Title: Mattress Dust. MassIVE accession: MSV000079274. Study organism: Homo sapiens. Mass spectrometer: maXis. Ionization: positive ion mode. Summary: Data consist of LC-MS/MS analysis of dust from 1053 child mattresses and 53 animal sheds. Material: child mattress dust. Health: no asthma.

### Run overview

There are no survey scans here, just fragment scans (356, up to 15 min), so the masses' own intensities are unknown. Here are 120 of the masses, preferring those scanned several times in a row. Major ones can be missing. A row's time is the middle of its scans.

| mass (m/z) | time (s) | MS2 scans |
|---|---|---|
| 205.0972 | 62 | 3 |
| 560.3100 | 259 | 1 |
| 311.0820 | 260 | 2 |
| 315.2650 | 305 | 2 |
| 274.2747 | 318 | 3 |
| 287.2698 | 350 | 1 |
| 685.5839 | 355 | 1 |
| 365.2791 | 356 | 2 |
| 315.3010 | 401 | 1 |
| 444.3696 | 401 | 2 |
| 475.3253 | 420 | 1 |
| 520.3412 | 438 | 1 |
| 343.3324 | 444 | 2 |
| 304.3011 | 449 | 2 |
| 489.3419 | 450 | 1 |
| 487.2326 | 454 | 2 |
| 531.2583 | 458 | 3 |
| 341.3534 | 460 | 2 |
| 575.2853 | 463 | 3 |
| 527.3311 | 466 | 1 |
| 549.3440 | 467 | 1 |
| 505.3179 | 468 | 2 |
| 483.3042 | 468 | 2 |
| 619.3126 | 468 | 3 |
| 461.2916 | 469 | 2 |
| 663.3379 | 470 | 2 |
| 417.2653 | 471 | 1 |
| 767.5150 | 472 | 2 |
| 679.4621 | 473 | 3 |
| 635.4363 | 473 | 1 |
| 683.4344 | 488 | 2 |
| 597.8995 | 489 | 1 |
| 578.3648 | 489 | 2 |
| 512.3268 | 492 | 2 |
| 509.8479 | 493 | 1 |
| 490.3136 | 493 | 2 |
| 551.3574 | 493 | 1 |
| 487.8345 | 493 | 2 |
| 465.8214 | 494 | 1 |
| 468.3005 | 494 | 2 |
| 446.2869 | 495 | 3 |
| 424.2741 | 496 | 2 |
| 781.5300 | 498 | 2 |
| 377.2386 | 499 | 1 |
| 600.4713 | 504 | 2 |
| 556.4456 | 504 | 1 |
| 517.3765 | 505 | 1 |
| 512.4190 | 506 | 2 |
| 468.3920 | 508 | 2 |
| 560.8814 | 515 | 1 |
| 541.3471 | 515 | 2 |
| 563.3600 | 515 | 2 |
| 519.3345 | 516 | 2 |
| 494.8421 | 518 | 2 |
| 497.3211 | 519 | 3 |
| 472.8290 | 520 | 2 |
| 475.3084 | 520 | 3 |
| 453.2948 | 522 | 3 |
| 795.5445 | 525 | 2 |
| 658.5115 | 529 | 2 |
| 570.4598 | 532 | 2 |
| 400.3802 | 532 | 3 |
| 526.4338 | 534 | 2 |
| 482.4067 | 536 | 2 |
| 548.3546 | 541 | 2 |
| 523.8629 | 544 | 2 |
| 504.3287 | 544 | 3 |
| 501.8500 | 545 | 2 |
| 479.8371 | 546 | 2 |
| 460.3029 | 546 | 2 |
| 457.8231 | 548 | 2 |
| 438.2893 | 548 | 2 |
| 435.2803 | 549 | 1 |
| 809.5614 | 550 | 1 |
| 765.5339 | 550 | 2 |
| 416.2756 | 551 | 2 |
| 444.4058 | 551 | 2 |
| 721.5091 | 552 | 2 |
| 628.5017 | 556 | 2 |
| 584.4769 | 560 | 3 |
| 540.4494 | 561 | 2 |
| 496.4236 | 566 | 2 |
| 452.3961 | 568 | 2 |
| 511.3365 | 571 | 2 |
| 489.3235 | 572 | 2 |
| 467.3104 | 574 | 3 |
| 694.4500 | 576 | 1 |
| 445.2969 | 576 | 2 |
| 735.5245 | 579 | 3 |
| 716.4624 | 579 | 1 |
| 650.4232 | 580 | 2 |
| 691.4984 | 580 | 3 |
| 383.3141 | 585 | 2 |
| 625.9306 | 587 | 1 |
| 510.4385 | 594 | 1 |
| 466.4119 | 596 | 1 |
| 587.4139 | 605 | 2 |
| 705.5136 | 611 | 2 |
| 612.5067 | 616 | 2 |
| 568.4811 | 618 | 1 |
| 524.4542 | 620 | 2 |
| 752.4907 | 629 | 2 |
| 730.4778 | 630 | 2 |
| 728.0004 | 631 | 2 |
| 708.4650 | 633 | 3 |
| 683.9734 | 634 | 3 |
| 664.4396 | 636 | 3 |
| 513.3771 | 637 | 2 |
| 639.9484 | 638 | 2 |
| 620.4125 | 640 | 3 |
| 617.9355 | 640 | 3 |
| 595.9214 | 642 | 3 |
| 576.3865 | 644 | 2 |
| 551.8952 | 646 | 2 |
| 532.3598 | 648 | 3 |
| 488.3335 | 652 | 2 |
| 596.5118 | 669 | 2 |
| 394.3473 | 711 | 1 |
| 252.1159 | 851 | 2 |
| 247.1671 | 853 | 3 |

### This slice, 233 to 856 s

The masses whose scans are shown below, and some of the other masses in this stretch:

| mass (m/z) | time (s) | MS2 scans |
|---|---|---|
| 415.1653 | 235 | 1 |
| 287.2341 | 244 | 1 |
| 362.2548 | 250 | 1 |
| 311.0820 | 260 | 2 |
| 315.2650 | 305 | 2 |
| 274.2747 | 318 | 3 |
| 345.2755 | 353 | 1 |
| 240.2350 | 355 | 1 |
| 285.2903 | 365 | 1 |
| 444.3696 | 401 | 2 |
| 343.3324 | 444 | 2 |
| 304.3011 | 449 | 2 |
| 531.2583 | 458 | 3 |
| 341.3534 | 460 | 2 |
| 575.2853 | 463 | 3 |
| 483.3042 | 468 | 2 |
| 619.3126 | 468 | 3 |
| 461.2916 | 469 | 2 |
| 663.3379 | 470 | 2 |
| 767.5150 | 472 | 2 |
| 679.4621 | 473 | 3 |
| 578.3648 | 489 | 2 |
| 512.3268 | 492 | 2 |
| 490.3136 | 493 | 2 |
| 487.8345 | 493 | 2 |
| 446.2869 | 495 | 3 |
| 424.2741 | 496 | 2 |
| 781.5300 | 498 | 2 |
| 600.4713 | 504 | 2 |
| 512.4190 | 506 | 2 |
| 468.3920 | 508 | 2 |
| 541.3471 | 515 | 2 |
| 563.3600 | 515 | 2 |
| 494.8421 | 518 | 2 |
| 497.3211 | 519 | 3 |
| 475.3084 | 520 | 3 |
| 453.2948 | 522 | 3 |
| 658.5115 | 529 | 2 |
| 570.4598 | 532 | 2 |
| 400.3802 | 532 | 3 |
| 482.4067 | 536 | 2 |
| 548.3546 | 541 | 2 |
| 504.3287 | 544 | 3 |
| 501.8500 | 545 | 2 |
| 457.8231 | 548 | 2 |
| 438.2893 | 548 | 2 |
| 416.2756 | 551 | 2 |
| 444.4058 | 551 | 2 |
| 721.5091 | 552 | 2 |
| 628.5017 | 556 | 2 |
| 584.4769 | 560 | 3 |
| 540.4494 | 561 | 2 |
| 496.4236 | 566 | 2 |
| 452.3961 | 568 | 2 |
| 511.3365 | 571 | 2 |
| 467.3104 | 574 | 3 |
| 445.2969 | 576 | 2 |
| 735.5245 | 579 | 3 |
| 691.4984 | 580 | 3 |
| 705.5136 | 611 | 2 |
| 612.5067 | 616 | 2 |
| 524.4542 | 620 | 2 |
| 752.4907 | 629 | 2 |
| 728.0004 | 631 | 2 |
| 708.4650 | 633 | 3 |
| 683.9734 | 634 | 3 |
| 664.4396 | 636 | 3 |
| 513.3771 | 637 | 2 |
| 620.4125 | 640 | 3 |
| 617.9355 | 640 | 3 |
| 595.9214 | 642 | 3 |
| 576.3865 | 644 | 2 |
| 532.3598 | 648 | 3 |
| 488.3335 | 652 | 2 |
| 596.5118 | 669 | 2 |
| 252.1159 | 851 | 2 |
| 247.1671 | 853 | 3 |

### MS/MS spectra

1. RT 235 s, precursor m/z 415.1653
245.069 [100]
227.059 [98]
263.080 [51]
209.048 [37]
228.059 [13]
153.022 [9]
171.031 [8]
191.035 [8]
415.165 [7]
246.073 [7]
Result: Ranked ion formulas (unconfirmed): C25H23N2O4+ 0.12; C17H27N4O6S+ 0.09. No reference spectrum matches.

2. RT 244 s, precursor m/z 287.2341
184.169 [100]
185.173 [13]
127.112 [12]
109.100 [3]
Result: Likely carboxymethyl-dimethyl-[3-(octanoylamino)propyl]azanium, CCCCCCCC(=O)NCCC[N+](C)(C)CC(=O)[O-] (C15H30N2O3, [M+H]+). Estimated probability 0.82.
Peaks:
  184.169 C11H22NO+
  127.112 C8H15O+
Structure candidates for C15H30N2O3 [M+H]+, most likely first:
  carboxymethyl-dimethyl-[3-(octanoylamino)propyl]azanium, CCCCCCCC(=O)NCCC[N+](C)(C)CC(=O)[O-] (0.82)
  other (0.18)

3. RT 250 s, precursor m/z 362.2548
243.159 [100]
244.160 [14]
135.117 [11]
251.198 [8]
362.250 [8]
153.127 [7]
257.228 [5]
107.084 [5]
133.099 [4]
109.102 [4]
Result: By mass alone: 135.117 C10H15+. Ranked ion formulas (unconfirmed): C18H36NO6+ 0.33. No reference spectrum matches.

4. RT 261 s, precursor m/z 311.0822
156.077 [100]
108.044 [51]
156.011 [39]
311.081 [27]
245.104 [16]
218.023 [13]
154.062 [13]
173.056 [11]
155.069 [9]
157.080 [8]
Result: Likely Sulfadimethoxine, COc1cc(NS(=O)(=O)c2ccc(N)cc2)nc(OC)n1 (C12H14N4O4S, [M+H]+). Estimated probability 0.78. Class: Benzene and substituted derivatives.
Peaks:
  311.081 C12H15N4O4S+ (precursor)
  245.104 C12H13N4O2+ loss of H2O2S
  218.023 C6H8N3O4S+ loss of C6H7N
  173.056 C6H9N2O4+
  156.077 C6H10N3O2+
  156.011 C6H6NO2S+
  154.062 C6H8N3O2+
  108.044 C6H6NO+
Structure candidates for C12H14N4O4S [M+H]+, most likely first:
  Sulfadimethoxine, COc1cc(NS(=O)(=O)c2ccc(N)cc2)nc(OC)n1 (0.78)
  sulphamoprine, COc1cc(OC)nc(NS(=O)(=O)c2ccc(N)cc2)n1 (0.09)
  Sulfadoxine, COc1ncnc(NS(=O)(=O)c2ccc(N)cc2)c1OC (0.05)
  other (0.08)

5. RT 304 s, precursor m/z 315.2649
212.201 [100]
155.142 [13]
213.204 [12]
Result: Tentatively 2-[3-(decanoylamino)propyl-dimethylazaniumyl]acetate, CCCCCCCCCC(=O)NCCC[N+](C)(C)CC(=O)[O-] (C17H34N2O3, [M+H]+). Estimated probability 0.54.
Peaks:
  212.201 C13H26NO+
  155.142 C10H19O+
Structure candidates for C17H34N2O3 [M+H]+, most likely first:
  2-[3-(decanoylamino)propyl-dimethylazaniumyl]acetate, CCCCCCCCCC(=O)NCCC[N+](C)(C)CC(=O)[O-] (0.54)
  other (0.46)

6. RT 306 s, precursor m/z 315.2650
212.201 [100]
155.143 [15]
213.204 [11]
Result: Tentatively 2-[3-(decanoylamino)propyl-dimethylazaniumyl]acetate, CCCCCCCCCC(=O)NCCC[N+](C)(C)CC(=O)[O-] (C17H34N2O3, [M+H]+). Estimated probability 0.54.
Peaks:
  212.201 C13H26NO+
  155.143 C10H19O+
Structure candidates for C17H34N2O3 [M+H]+, most likely first:
  2-[3-(decanoylamino)propyl-dimethylazaniumyl]acetate, CCCCCCCCCC(=O)NCCC[N+](C)(C)CC(=O)[O-] (0.54)
  other (0.46)

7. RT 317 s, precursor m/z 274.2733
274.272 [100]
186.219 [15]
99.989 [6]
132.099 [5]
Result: Ion formula C16H36NO2+; adduct and structure open. A better scan would help confirm this.

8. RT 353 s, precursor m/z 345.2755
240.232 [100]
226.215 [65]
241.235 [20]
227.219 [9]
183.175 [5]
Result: Tentative composition C18H37N2O4+. Estimated probability 0.52.
Peaks:
  240.232 C15H30NO+
  226.215 C14H28NO+
  183.175 C12H23O+

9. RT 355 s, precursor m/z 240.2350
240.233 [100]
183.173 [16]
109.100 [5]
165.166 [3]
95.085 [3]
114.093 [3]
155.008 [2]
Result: Likely formula C15H29NO ([M+H]+, ion C15H30NO+). Estimated probability 0.81.
Peaks:
  240.233 C15H30NO+ (precursor)
  183.173 C12H23O+ loss of C3H7N
  165.166 C12H21+ loss of C3H9NO
  114.093 C6H12NO+
  109.100 C8H13+
  95.085 C7H11+

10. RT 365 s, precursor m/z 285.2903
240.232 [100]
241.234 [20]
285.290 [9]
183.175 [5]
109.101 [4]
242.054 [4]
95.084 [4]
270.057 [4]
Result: Likely N-[3-(Dimethylamino)propyl]dodecanamide, CCCCCCCCCCCC(=O)NCCCN(C)C or a close isomer (C17H36N2O, [M+H]+). Estimated probability 0.90. Class: Fatty Acyls.
Peaks:
  285.290 C17H37N2O+ (precursor)
  240.232 C15H30NO+ loss of C2H7N
  183.175 C12H23O+
  109.101 C8H13+
  95.084 C7H11+

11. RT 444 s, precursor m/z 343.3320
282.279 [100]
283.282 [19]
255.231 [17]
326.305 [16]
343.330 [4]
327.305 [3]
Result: Likely formula C20H42N2O2 ([M+H]+, ion C20H43N2O2+). Estimated probability 0.99.
Peaks:
  343.330 C20H43N2O2+ (precursor)
  326.305 C20H40NO2+ loss of NH3
  282.279 C18H36NO+ loss of C2H7NO
  255.231 C16H31O2+ loss of C4H12N2

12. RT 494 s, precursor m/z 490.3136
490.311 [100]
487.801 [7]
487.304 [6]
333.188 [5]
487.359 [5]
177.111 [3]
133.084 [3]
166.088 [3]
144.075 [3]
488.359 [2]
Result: By mass alone: 144.075 C5H10N3O2+. No formula scored well. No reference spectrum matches.

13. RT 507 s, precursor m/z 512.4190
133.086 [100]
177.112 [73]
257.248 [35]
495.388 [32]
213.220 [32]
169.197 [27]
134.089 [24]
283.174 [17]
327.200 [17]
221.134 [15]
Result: Tentatively Dodecylheptaglycol, CCCCCCCCCCCCOCCOCCOCCOCCOCCOCCOCCO or a related isomer (C26H54O8, [M+NH4]+). Estimated probability 0.64. Class: Organooxygen compounds.
Peaks:
  495.388 C26H55O8+ loss of NH3
  327.200 C14H31O8+
  283.174 C12H27O7+
  257.248 C16H33O2+
  213.220 C14H29O+
  169.197 C12H25+

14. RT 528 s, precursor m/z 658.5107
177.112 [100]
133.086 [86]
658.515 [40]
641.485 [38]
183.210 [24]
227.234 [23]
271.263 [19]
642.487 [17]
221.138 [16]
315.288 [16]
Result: Tentatively C13-Alcohol-10-ethoxylate, CCCCCCCCCCCCCOCCOCCOCCOCCOCCOCCOCCOCCOCCOCCO or a related isomer (C33H68O11, [M+NH4]+). Estimated probability 0.52. Class: Organooxygen compounds.
Peaks:
  658.515 C33H72NO11+ (precursor)
  641.485 C33H69O11+ loss of NH3
  315.288 C19H39O3+
  271.263 C17H35O2+
  227.234 C15H31O+
  221.138 C10H21O5+
  183.210 C13H27+
Structure candidates for C33H68O11 [M+NH4]+, most likely first:
  C13-Alcohol-10-ethoxylate, CCCCCCCCCCCCCOCCOCCOCCOCCOCCOCCOCCOCCOCCOCCO (0.41)
  CC(C)CCCCCCCCCCOCCOCCOCCOCCOCCOCCOCCOCCOCCOCCO (0.04)
  other (0.55)

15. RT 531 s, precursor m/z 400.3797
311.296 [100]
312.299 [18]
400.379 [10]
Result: Tentatively 2-hydroxyethyl-dimethyl-(2-octadecanoyloxyethyl)azanium, CCCCCCCCCCCCCCCCCC(=O)OCC[N+](C)(C)CCO or a related isomer (C24H50NO3, [M]+). Estimated probability 0.59.
Peaks:
  400.379 C24H50NO3+ (precursor)
  311.296 C20H39O2+ loss of C4H11NO

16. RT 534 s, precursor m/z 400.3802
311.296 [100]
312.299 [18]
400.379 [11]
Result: Tentatively 2-hydroxyethyl-dimethyl-(2-octadecanoyloxyethyl)azanium, CCCCCCCCCCCCCCCCCC(=O)OCC[N+](C)(C)CCO or a related isomer (C24H50NO3, [M]+). Estimated probability 0.59.
Peaks:
  400.379 C24H50NO3+ (precursor)
  311.296 C20H39O2+ loss of C4H11NO

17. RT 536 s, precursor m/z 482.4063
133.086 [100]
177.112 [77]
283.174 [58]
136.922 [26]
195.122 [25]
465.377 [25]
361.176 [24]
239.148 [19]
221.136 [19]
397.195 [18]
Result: Likely formula C25H52O7 ([M+NH4]+, ion C25H56NO7+). Estimated probability 0.83.
Peaks:
  465.377 C25H53O7+ loss of NH3
  283.174 C12H27O7+
  239.148 C10H23O6+
  195.122 C8H19O5+
Structure candidates for C25H52O7 [M+NH4]+, most likely first:
  CCCCCCCCCCCCCOCCOCCOCCOCCOCCOCCO (0.24)
  CCCCCCCCCCCC(C)OCCOCCOCCOCCOCCOCCO (in silico) (0.08)
  other (0.68)

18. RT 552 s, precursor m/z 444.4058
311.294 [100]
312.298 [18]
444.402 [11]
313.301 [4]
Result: Tentative composition C26H54NO4+. Estimated probability 0.68.
Peaks:
  444.402 C26H54NO4+ (precursor)
  311.294 C20H39O2+
Structure candidates for C26H54NO4 [M]+, most likely first:
  CCCCCCCCCCCCCCCCCC(=O)OCC[N+](C)(C)CCOCCO (in silico) (0.11)
  other (0.89)

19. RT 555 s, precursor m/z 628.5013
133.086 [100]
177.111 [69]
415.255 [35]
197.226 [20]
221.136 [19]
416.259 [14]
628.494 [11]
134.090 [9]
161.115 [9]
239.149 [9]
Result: Likely formula C32H66O10 ([M+NH4]+, ion C32H70NO10+). Estimated probability 0.76. Class: Organooxygen compounds.
Peaks:
  628.494 C32H70NO10+ (precursor)
  415.255 C18H39O10+
  239.149 C10H23O6+
  221.136 C10H21O5+
  197.226 C14H29+
Structure candidates for C32H66O10 [M+NH4]+, most likely first:
  CCCCCCCCCCCCCCOCCOCCOCCOCCOCCOCCOCCOCCOCCO (0.51)
  other (0.49)

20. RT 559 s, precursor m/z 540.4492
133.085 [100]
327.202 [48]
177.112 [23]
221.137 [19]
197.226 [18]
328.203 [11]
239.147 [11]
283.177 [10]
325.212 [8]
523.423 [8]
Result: Likely formula C28H58O8 ([M+NH4]+, ion C28H62NO8+). Estimated probability 0.82. Class: Organooxygen compounds.
Peaks:
  523.423 C28H59O8+ loss of NH3
  327.202 C14H31O8+
  283.177 C12H27O7+
  239.147 C10H23O6+
  197.226 C14H29+
Structure candidates for C28H58O8 [M+NH4]+, most likely first:
  CCCCCCCCCCCCCCOCCOCCOCCOCCOCCOCCOCCO (0.51)
  CCCCCCCCCCCCC(C)OCCOCCOCCOCCOCCOCCOCCO (in silico) (0.03)
  other (0.46)

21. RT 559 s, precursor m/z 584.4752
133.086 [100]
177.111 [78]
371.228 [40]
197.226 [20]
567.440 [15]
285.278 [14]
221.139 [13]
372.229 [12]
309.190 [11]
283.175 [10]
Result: Tentatively CCCCCCCCCCCCCCOCCOCCOCCOCCOCCOCCOCCOCCO or a related isomer (C30H62O9, [M+NH4]+). Estimated probability 0.52. Class: Organooxygen compounds.
Peaks:
  567.440 C30H63O9+ loss of NH3
  371.228 C16H35O9+
  309.190 C14H29O7+
  285.278 C18H37O2+
  283.175 C12H27O7+
  221.139 C10H21O5+
  197.226 C14H29+

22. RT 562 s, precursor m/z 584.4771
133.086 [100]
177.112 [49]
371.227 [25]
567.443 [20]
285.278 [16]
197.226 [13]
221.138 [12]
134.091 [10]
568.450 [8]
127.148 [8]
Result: Tentatively CCCCCCCCCCCCCCOCCOCCOCCOCCOCCOCCOCCOCCO or a related isomer (C30H62O9, [M+NH4]+). Estimated probability 0.52. Class: Organooxygen compounds.
Peaks:
  567.443 C30H63O9+ loss of NH3
  371.227 C16H35O9+
  285.278 C18H37O2+
  221.138 C10H21O5+
  197.226 C14H29+
  127.148 C9H19+

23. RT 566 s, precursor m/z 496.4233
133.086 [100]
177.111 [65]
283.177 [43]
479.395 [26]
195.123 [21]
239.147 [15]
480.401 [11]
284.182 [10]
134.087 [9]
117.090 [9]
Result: Likely formula C26H54O7 ([M+NH4]+, ion C26H58NO7+). A better scan would help confirm this. Estimated probability 0.78.
Peaks:
  479.395 C26H55O7+ loss of NH3
  283.177 C12H27O7+
  239.147 C10H23O6+
  195.123 C8H19O5+
  117.090 C6H13O2+
Structure candidates for C26H54O7 [M+NH4]+, most likely first:
  3,6,9,12,15,18-Hexaoxadotriacontan-1-ol, CCCCCCCCCCCCCCOCCOCCOCCOCCOCCOCCO (0.31)
  CCCCCCCCCCCCC(C)OCCOCCOCCOCCOCCOCCO (in silico) (0.05)
  other (0.64)

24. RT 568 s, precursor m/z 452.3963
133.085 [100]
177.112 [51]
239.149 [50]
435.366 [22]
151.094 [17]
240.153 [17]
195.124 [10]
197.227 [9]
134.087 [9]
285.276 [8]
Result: Likely formula C24H50O6 ([M+NH4]+, ion C24H54NO6+). Estimated probability 0.89. Class: Organooxygen compounds.
Peaks:
  435.366 C24H51O6+ loss of NH3
  239.149 C10H23O6+
  197.227 C14H29+
  195.124 C8H19O5+
Structure candidates for C24H50O6 [M+NH4]+, most likely first:
  CCCCCCCCCCCCCCOCCOCCOCCOCCOCCO (0.43)
  CCCCCCCCCCCCC(C)OCCOCCOCCOCCOCCO (in silico) (0.05)
  other (0.52)

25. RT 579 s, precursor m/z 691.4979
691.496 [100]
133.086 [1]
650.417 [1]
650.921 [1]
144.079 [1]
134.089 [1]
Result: Tentative composition C35H72NaO11+. A better scan would help confirm this.

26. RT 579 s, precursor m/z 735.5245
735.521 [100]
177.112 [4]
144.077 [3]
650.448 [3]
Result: Likely formula C37H76O12 ([M+Na]+, ion C37H76NaO12+). Estimated probability 0.85. Class: Organooxygen compounds. This ion alone may not settle the call.

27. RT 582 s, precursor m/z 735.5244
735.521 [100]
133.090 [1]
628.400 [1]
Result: Ion formula C37H76NaO12+; adduct and structure open. This ion alone may not settle the call.

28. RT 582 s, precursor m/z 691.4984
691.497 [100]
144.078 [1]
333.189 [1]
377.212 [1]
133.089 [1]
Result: Likely formula C35H72O11 ([M+Na]+, ion C35H72NaO11+). A better scan would help confirm this. Estimated probability 0.75.
Structure candidates for C35H72O11 [M+Na]+, most likely first:
  CCCCCCCCCCCCCCCOCCOCCOCCOCCOCCOCCOCCOCCOCCOCCO (0.32)
  CCCCCCCCCCCCCOCCOCCOCCOCCOCCOCCOCCOCCOCCOCCOCC (0.06)
  CCCCCCCCCCCCOCC(C)OCC(C)OCC(C)OCCOCCOCCOCCOCCOCCOCCO (0.03)
  other (0.59)

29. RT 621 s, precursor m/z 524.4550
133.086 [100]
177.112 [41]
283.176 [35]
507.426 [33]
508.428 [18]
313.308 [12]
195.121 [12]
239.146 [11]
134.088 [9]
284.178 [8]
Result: Tentatively CCCCCCCCCCCCCCCCOCCOCCOCCOCCOCCOCCO or a related isomer (C28H58O7, [M+NH4]+). Estimated probability 0.52. Class: Organooxygen compounds.
Peaks:
  507.426 C28H59O7+ loss of NH3
  283.176 C12H27O7+
  239.146 C10H23O6+
  195.121 C8H19O5+
Structure candidates for C28H58O7 [M+NH4]+, most likely first:
  CCCCCCCCCCCCCCCCOCCOCCOCCOCCOCCOCCO (0.41)
  other (0.59)

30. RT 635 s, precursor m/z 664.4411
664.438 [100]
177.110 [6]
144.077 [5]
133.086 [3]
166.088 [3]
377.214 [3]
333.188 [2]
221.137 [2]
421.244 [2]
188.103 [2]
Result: Ranked ion formulas (unconfirmed): C37H62NO9+ 0.14. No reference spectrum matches.

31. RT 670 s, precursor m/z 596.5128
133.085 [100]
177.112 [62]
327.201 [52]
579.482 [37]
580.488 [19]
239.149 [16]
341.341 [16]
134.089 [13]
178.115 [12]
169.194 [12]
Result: Tentatively CCCCCCCCCCCCCCCCCCOCCOCCOCCOCCOCCOCCOCCO or a related isomer (C32H66O8, [M+NH4]+). Estimated probability 0.52. Class: Organooxygen compounds.
Peaks:
  579.482 C32H67O8+ loss of NH3
  327.201 C14H31O8+
  239.149 C10H23O6+
  169.194 C12H25+

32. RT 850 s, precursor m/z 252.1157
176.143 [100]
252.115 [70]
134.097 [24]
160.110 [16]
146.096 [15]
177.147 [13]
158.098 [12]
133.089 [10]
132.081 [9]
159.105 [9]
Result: Ranked ion formulas (unconfirmed): C12H18N3OS+ 0.31. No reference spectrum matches.

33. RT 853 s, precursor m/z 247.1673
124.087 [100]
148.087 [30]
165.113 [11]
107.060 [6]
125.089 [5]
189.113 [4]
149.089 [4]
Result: Tentative composition C12H19N6+. Estimated probability 0.74.
Peaks:
  165.113 C8H13N4+ loss of C4H6N2
  148.087 C8H10N3+ loss of C4H9N3
  124.087 C6H10N3+
  107.060 C6H7N2+

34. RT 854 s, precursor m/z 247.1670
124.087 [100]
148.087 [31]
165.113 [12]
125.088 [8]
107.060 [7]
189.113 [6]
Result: Tentative composition C12H19N6+. Estimated probability 0.74.
Peaks:
  189.113 C10H13N4+ loss of C2H6N2
  165.113 C8H13N4+ loss of C4H6N2
  148.087 C8H10N3+ loss of C4H9N3
  124.087 C6H10N3+
  107.060 C6H7N2+

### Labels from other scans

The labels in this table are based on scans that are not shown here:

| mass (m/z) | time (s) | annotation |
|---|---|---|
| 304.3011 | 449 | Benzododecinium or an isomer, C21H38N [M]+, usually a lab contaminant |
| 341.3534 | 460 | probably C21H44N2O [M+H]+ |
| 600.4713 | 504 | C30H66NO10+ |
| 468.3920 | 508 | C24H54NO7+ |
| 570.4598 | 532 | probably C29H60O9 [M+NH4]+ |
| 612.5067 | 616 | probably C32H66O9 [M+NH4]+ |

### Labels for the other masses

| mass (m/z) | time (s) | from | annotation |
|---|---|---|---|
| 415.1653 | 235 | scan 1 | not assigned |
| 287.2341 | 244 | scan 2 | likely carboxymethyl-dimethyl-[3-(octanoylamino)propyl]azanium, C15H30N2O3 [M+H]+, usually a lab contaminant |
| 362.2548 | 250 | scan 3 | not assigned |
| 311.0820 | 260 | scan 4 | likely Sulfadimethoxine, C12H14N4O4S [M+H]+, often an added standard |
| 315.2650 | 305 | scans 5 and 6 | tentatively 2-[3-(decanoylamino)propyl-dimethylazaniumyl]acetate, C17H34N2O3 [M+H]+, usually a lab contaminant |
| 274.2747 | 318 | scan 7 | probably C16H36NO2+ |
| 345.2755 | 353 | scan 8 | tentatively C18H37N2O4+ |
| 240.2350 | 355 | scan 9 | probably C15H29NO [M+H]+ |
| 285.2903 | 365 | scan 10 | likely N-[3-(Dimethylamino)propyl]dodecanamide or an isomer, C17H36N2O [M+H]+, usually a lab contaminant |
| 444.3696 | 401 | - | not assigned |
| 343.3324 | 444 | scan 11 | probably C20H42N2O2 [M+H]+ |
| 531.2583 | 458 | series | probably an ethoxylated polymer, in a series 44.026 Da apart in neutral mass |
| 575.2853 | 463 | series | probably an ethoxylated polymer, in a series 44.026 Da apart in neutral mass |
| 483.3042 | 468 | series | probably an ethoxylated polymer, in a series 44.026 Da apart in neutral mass |
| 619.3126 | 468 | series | probably an ethoxylated polymer, in a series 44.026 Da apart in neutral mass |
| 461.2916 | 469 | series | probably an ethoxylated polymer, in a series 44.026 Da apart in neutral mass |
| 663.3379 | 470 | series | probably an ethoxylated polymer, in a series 44.026 Da apart in neutral mass |
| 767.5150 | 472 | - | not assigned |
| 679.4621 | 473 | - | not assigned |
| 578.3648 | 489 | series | probably an ethoxylated polymer, in a series 44.026 Da apart in neutral mass |
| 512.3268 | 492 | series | probably an ethoxylated polymer, in a series 44.026 Da apart in neutral mass |
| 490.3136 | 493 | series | probably an ethoxylated polymer, in a series 44.026 Da apart in neutral mass |
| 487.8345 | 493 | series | probably an ethoxylated polymer, in a series 44.026 Da apart in neutral mass |
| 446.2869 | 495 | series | probably an ethoxylated polymer, in a series 44.026 Da apart in neutral mass |
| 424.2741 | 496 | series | probably an ethoxylated polymer, in a series 44.026 Da apart in neutral mass |
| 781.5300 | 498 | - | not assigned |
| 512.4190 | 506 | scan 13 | tentatively Dodecylheptaglycol or an isomer, C26H54O8 [M+NH4]+, usually a lab contaminant |
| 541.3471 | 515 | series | probably an ethoxylated polymer, in a series 44.026 Da apart in neutral mass |
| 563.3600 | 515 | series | probably an ethoxylated polymer, in a series 44.026 Da apart in neutral mass |
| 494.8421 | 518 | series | probably an ethoxylated polymer, in a series 44.026 Da apart in neutral mass |
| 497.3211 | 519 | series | probably an ethoxylated polymer, in a series 44.026 Da apart in neutral mass |
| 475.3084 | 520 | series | probably an ethoxylated polymer, in a series 44.026 Da apart in neutral mass |
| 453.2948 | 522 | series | probably an ethoxylated polymer, in a series 44.026 Da apart in neutral mass |
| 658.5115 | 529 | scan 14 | tentatively C13-Alcohol-10-ethoxylate or an isomer, C33H68O11 [M+NH4]+, usually a lab contaminant |
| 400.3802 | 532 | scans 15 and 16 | tentatively 2-hydroxyethyl-dimethyl-(2-octadecanoyloxyethyl)azanium or an isomer, C24H50NO3 [M]+, usually a lab contaminant |
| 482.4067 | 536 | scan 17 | probably C25H52O7 [M+NH4]+ |
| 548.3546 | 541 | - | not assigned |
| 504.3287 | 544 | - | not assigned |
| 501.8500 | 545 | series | probably an ethoxylated polymer, in a series 44.026 Da apart in neutral mass |
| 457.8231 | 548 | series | probably an ethoxylated polymer, in a series 44.026 Da apart in neutral mass |
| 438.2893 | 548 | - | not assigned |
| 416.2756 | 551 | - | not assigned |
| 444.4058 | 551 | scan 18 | tentatively C26H54NO4+ |
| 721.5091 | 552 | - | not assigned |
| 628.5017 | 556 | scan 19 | probably C32H66O10 [M+NH4]+, in a PEG-type series, so probably a contaminant |
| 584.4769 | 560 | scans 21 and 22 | tentatively CCCCCCCCCCCCCCOCCOCCOCCOCCOCCOCCOCCOCCO or an isomer, C30H62O9 [M+NH4]+, usually a lab contaminant |
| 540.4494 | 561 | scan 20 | probably C28H58O8 [M+NH4]+, in a PEG-type series, so probably a contaminant |
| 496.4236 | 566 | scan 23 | probably C26H54O7 [M+NH4]+, in a PEG-type series, so probably a contaminant |
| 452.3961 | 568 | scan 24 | probably C24H50O6 [M+NH4]+, in a PEG-type series, so probably a contaminant |
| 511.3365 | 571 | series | probably an ethoxylated polymer, in a series 44.026 Da apart in neutral mass |
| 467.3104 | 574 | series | probably an ethoxylated polymer, in a series 44.026 Da apart in neutral mass |
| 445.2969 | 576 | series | probably an ethoxylated polymer, in a series 44.026 Da apart in neutral mass |
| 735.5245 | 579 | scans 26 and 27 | probably C37H76O12 [M+Na]+ |
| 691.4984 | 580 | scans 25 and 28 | probably C35H72O11 [M+Na]+ |
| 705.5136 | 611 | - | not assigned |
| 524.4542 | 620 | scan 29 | tentatively CCCCCCCCCCCCCCCCOCCOCCOCCOCCOCCOCCO or an isomer, C28H58O7 [M+NH4]+, usually a lab contaminant |
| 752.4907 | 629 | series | probably an ethoxylated polymer, in a series 44.026 Da apart in neutral mass |
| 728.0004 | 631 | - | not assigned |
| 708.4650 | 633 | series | probably an ethoxylated polymer, in a series 44.026 Da apart in neutral mass |
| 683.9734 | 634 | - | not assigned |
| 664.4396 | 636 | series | probably an ethoxylated polymer, in a series 44.026 Da apart in neutral mass |
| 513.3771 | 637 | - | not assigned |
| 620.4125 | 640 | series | probably an ethoxylated polymer, in a series 44.026 Da apart in neutral mass |
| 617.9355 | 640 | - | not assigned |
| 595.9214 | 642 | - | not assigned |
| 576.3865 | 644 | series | probably an ethoxylated polymer, in a series 44.026 Da apart in neutral mass |
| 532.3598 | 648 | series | probably an ethoxylated polymer, in a series 44.026 Da apart in neutral mass |
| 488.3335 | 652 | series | probably an ethoxylated polymer, in a series 44.026 Da apart in neutral mass |
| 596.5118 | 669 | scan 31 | tentatively CCCCCCCCCCCCCCCCCCOCCOCCOCCOCCOCCOCCOCCO or an isomer, C32H66O8 [M+NH4]+, usually a lab contaminant |
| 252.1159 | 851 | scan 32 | not assigned |
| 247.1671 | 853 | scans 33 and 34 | tentatively C12H19N6+ |